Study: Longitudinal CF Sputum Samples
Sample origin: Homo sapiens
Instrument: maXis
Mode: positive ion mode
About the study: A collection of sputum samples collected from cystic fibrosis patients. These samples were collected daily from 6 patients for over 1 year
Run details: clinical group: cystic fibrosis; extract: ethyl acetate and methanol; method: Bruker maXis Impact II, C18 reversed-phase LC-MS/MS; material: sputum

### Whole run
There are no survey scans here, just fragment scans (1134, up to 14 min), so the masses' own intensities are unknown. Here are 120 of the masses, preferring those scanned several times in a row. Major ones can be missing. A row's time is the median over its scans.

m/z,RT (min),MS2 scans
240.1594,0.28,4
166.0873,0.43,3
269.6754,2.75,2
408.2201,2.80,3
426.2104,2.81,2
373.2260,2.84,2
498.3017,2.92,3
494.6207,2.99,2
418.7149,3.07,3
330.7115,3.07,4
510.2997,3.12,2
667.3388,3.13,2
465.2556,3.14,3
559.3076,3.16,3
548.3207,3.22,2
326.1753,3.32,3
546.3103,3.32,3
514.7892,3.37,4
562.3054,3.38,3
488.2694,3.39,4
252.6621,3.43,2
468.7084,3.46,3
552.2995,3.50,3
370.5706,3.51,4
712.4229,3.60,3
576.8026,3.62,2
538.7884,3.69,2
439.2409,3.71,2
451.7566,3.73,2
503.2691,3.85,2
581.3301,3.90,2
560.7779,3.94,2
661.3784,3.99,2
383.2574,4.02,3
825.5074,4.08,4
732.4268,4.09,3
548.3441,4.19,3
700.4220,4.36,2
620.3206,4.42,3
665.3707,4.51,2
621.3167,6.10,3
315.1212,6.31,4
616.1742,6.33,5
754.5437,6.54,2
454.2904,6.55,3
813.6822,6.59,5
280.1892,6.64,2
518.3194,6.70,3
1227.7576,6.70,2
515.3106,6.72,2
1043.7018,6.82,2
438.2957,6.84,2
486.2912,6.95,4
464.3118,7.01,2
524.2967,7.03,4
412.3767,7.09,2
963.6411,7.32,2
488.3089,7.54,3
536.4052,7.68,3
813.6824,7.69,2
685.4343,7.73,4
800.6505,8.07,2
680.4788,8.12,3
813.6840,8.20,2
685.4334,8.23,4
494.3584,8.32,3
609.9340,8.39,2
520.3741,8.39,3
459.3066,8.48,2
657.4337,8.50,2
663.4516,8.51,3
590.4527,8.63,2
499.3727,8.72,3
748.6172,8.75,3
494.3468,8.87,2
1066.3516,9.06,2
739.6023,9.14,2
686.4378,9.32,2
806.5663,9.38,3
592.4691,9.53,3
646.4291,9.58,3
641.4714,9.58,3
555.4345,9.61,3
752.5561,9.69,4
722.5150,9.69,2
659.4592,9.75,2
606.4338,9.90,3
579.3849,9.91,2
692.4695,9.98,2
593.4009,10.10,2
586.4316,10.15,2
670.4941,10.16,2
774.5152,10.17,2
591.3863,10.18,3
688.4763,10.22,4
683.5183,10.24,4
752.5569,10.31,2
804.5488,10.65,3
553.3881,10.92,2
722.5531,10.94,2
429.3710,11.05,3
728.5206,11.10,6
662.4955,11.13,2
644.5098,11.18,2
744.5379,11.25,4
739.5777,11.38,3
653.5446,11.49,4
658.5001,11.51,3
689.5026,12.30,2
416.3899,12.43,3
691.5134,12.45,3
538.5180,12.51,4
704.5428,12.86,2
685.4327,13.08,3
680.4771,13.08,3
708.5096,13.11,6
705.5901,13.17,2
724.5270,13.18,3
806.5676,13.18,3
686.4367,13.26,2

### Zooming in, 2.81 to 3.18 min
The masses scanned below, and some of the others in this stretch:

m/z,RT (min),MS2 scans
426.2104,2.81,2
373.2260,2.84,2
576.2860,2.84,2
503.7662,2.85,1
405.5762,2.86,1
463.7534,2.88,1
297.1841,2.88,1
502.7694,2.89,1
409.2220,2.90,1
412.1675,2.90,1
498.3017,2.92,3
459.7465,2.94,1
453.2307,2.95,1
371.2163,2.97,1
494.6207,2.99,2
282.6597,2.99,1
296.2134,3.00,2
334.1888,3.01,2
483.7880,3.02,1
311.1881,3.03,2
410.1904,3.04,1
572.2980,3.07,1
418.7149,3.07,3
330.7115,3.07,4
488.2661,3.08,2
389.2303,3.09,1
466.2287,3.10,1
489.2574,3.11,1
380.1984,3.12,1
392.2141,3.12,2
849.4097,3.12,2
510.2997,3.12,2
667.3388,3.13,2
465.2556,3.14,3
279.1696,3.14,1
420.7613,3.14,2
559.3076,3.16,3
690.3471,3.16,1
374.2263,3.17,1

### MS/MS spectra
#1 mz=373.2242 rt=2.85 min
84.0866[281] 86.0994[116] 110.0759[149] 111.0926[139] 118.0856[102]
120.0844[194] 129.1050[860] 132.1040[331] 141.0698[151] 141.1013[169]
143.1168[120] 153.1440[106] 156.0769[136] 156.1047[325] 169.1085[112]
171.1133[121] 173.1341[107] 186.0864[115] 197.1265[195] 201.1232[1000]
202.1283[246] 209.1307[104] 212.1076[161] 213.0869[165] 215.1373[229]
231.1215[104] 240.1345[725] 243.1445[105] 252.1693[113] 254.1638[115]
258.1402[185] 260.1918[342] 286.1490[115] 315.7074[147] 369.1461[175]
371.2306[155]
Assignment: Small ions: 141.0698 C11H9+, 118.0856 C5H12NO2+, 111.0926 C6H11N2+.

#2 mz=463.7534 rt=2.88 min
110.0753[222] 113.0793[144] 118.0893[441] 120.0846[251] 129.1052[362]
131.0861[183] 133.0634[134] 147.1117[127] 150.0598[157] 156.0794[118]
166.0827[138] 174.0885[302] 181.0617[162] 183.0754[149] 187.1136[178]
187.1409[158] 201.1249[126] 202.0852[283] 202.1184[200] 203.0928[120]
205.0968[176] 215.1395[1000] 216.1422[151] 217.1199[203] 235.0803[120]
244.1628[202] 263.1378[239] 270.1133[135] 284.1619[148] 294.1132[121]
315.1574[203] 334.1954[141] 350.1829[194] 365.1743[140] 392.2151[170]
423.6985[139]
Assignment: Small ions: 147.1117 C6H15N2O2+, 131.0861 C10H11+.

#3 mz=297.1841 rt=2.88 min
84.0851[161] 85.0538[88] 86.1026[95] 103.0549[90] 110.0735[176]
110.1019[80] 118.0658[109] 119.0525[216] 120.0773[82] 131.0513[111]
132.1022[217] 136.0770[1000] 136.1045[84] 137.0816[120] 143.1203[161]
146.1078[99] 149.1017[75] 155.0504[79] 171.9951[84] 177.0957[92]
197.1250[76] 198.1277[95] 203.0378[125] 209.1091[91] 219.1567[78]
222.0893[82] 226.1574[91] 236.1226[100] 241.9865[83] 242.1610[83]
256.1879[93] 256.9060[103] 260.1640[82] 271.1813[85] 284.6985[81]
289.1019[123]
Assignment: Small ions: 132.1022 C6H14NO2+, 118.0658 C8H8N+, 103.0549 C8H7+.

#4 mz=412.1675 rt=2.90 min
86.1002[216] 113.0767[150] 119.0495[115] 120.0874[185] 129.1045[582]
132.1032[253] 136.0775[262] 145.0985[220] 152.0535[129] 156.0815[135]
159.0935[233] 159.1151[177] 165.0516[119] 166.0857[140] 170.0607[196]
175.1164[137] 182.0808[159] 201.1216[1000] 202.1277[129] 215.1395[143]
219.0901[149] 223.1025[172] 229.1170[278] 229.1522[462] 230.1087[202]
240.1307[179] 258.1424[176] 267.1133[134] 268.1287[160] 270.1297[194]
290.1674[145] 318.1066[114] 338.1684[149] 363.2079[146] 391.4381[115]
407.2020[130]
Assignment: Precursor loses C2H2O3 to 338.1684. Small ions: 156.0815 C11H10N+.

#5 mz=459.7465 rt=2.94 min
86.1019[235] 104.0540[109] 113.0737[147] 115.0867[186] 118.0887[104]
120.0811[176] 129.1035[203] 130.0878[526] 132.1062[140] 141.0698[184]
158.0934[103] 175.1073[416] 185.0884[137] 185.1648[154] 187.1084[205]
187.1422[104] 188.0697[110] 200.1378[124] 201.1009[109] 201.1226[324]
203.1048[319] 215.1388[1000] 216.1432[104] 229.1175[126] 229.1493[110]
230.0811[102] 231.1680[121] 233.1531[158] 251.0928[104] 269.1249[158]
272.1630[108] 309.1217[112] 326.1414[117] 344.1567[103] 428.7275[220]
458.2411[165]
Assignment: Small ions: 141.0698 C11H9+, 120.0811 C8H10N+, 115.0867 C5H11N2O+. Possible markers: 120.0811 (phenylalanine immonium).

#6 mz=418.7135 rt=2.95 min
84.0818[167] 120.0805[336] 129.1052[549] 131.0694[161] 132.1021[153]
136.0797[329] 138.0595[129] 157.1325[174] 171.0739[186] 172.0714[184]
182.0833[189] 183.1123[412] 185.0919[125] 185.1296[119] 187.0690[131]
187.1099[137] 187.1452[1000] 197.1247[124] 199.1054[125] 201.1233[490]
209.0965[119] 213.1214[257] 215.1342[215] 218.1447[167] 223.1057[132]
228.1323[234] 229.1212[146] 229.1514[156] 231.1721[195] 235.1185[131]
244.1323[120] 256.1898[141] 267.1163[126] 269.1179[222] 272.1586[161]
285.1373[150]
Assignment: Small ions: 120.0805 C8H10N+, 84.0818 C5H10N+. Possible markers: 120.0805 (phenylalanine immonium), 84.0818 (lysine or pipecolate immonium).

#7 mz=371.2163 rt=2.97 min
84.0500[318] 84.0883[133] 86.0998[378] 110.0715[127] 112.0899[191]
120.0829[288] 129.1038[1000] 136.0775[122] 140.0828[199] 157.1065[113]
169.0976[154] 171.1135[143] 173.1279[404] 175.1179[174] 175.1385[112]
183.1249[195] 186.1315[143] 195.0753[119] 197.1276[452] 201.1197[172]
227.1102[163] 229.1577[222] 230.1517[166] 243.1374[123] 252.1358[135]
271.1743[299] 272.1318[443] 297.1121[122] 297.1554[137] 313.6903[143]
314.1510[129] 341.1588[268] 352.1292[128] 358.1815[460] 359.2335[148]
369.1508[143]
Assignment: Unknown.

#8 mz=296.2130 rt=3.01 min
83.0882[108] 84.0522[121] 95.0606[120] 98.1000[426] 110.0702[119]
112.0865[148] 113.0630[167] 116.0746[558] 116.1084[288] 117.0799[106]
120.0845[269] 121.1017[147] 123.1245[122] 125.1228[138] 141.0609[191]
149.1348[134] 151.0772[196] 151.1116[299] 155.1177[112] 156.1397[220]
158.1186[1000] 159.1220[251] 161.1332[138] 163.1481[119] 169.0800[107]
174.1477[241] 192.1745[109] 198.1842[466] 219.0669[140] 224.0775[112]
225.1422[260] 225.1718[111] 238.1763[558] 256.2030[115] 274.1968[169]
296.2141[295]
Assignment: Small ions: 163.1481 C12H19+, 161.1332 C12H17+, 121.1017 C9H13+, 95.0606 C5H7N2+.

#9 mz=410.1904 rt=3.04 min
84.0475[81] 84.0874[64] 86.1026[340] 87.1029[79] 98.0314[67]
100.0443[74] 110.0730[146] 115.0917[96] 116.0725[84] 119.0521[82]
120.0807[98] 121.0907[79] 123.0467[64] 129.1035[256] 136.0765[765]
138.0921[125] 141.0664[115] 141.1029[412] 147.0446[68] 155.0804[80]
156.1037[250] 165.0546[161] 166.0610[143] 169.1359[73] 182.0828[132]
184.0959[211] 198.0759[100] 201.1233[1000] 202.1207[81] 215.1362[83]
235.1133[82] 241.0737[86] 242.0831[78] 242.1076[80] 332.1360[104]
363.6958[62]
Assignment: [M+H]+ of C19H27N3O7; a weak lead is Asp-Leu-Tyr, CC(C)CC(NC(=O)C(N)CC(=O)O)C(=O)NC(Cc1ccc(O)cc1)C(=O)O or something close to it. Class: Polypeptides.
Possible structures for C19H27N3O7 [M+H]+ (probability):
8% Asp-Leu-Tyr, CC(C)CC(NC(=O)C(N)CC(=O)O)C(=O)NC(Cc1ccc(O)cc1)C(=O)O
6% Asp-Ile-Tyr, CCC(C)C(NC(=O)C(N)CC(=O)O)C(=O)NC(Cc1ccc(O)cc1)C(=O)O
86% something else
Peak formulas, by exact mass:
120.0807: C8H10N+
136.0765: C8H10NO+
138.0921: C8H12NO+
141.0664: C6H9N2O2+
141.1029: C7H13N2O+
147.0446: C9H7O2+
155.0804: C7H11N2O2+
165.0546: C9H9O3+
166.0610: C7H8N3O2+
184.0959: C9H14NO3+
198.0759: C9H12NO4+
201.1233: C9H17N2O3+
202.1207: C13H16NO+

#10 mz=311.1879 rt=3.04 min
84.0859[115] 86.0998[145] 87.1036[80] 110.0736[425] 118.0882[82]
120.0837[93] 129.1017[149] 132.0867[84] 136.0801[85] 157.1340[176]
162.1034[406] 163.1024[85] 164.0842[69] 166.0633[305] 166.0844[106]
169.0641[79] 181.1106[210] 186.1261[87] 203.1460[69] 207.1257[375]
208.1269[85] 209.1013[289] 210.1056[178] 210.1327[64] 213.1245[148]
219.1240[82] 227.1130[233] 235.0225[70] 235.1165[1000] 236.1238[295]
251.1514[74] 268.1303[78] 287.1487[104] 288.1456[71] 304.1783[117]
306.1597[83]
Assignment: Small ions: 157.1340 C8H17N2O+.

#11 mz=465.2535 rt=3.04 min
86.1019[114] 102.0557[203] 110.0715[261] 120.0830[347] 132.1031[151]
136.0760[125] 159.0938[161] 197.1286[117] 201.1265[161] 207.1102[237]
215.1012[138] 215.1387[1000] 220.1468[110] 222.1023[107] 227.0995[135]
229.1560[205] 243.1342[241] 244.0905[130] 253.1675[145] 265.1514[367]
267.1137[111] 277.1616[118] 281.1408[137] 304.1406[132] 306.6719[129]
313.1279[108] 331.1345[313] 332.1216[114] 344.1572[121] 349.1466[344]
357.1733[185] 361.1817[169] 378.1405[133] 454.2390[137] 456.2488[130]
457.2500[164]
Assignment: Small ions: 136.0760 C8H10NO+, 102.0557 C4H8NO2+.

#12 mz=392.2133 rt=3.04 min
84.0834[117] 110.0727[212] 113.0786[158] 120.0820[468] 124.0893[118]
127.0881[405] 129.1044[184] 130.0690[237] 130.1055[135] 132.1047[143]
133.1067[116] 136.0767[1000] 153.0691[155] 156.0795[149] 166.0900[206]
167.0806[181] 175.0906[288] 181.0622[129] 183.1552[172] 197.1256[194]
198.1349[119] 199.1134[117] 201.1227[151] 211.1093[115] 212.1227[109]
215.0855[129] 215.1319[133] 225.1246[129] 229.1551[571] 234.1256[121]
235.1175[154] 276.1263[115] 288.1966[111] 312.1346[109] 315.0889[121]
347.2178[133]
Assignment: Tentative composition C20H30N3O5+. A better scan would help confirm this.

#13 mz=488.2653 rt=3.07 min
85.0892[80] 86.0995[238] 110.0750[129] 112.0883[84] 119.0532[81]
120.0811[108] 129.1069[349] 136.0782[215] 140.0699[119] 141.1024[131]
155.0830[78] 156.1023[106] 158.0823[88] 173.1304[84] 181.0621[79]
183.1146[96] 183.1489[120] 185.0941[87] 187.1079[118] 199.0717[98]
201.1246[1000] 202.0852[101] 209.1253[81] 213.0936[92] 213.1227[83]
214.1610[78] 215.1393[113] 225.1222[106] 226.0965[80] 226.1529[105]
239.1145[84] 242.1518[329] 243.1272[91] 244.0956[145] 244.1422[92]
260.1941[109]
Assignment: Tentative composition C21H38N5O8+. A better scan would help confirm this.
Peak formulas, by exact mass:
120.0811: C8H10N+
140.0699: C7H10NO2+
141.1024: C7H13N2O+
156.1023: C8H14NO2+
183.1489: C10H19N2O+
187.1079: C8H15N2O3+
199.0717: C8H11N2O4+
202.0852: C12H12NO2+
213.1227: C10H17N2O3+
215.1393: C10H19N2O3+
225.1222: C11H17N2O3+
226.0965: C13H12N3O+
226.1529: C11H20N3O2+
244.0956: C14H14NO3+
244.1422: C14H18N3O+
260.1941: C12H26N3O3+

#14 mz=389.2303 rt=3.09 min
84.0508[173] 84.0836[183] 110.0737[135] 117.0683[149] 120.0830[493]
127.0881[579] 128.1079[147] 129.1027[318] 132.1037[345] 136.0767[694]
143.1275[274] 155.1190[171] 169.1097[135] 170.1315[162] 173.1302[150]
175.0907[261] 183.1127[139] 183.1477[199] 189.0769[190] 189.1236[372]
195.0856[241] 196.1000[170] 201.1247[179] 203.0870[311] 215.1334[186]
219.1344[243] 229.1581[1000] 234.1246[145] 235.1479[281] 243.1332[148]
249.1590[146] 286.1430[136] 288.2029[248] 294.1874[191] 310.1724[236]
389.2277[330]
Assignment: Small ions: 143.1275 C6H15N4+, 129.1027 C6H13N2O+, 128.1079 C7H14NO+.

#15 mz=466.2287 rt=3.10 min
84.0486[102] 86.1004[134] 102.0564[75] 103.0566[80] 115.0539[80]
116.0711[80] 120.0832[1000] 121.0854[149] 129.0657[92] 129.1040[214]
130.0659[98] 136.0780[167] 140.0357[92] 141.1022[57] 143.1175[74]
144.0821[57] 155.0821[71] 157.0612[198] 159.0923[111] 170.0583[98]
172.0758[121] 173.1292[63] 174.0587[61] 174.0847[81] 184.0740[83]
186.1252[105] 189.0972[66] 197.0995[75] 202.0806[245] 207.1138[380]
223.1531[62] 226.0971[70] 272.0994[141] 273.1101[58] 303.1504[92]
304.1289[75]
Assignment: Likely formula C21H31N5O7 ([M+H]+, ion C21H32N5O7+). Some main peaks are unassigned, so the spectrum may be mixed.

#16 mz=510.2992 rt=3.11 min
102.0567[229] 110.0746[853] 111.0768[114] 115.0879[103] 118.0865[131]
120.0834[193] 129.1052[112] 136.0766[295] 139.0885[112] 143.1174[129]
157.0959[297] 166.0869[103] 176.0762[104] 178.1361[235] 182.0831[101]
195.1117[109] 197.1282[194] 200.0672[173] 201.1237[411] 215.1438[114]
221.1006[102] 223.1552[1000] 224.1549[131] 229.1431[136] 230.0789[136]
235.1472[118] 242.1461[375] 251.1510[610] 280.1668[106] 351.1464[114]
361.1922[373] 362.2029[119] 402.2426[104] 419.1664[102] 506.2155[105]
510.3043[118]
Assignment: Likely formula C23H39N7O6 ([M+H]+, ion C23H40N7O6+).
Peak formulas, by exact mass:
118.0865: C5H12NO2+
136.0766: C8H10NO+
143.1174: C7H15N2O+
157.0959: C7H13N2O2+
166.0869: C9H12NO2+
195.1117: C10H15N2O2+
197.1282: C10H17N2O2+
201.1237: C9H17N2O3+
215.1438: C15H19O+
221.1006: C9H17O6+
235.1472: C18H19+
242.1461: C6H20N5O5+
362.2029: C14H28N5O6+
402.2426: C16H32N7O5+
510.3043: C23H40N7O6+ (precursor)

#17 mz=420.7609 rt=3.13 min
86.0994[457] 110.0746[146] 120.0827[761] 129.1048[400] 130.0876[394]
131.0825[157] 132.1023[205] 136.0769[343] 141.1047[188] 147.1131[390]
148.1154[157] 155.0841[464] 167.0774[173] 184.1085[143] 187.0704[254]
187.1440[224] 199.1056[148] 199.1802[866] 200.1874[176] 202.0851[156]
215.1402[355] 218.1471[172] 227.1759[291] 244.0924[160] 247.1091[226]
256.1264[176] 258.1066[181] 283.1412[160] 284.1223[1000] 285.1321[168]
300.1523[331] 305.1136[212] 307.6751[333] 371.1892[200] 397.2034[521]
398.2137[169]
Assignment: Small ions: 132.1023 C6H14NO2+.

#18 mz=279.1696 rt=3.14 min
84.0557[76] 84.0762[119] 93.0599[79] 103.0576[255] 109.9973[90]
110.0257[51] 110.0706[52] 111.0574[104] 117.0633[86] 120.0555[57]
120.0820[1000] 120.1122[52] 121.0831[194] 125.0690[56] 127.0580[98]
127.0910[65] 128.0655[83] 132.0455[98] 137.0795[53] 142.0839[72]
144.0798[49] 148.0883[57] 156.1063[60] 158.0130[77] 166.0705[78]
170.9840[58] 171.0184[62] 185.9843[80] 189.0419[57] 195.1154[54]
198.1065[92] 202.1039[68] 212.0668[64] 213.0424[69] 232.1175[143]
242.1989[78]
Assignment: Likely formula C15H22N2O3 ([M+H]+, ion C15H23N2O3+).

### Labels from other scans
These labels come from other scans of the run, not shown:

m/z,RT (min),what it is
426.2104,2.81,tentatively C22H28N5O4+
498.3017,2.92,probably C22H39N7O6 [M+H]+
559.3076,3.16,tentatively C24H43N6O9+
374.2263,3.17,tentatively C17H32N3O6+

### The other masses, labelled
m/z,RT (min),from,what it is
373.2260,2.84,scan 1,unknown
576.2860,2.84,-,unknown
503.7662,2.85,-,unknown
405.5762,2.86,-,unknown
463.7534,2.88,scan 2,unknown
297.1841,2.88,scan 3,unknown
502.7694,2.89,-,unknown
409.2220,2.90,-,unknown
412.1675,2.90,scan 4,unknown
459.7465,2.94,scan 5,unknown
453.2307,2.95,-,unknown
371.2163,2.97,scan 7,unknown
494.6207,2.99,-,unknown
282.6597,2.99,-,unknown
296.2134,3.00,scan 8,unknown
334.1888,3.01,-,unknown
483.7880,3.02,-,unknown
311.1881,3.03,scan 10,unknown
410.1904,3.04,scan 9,"tentatively Asp-Leu-Tyr or an isomer, C19H27N3O7 [M+H]+"
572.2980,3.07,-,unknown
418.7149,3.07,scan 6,unknown
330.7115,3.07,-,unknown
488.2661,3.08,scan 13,tentatively C21H38N5O8+
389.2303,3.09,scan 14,unknown
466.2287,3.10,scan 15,probably C21H31N5O7 [M+H]+ (the spectrum may be mixed)
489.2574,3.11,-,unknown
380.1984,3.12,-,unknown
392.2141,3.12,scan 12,tentatively C20H30N3O5+
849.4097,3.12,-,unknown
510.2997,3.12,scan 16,probably C23H39N7O6 [M+H]+
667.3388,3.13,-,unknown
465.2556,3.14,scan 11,unknown
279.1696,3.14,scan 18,probably C15H22N2O3 [M+H]+
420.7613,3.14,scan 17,unknown
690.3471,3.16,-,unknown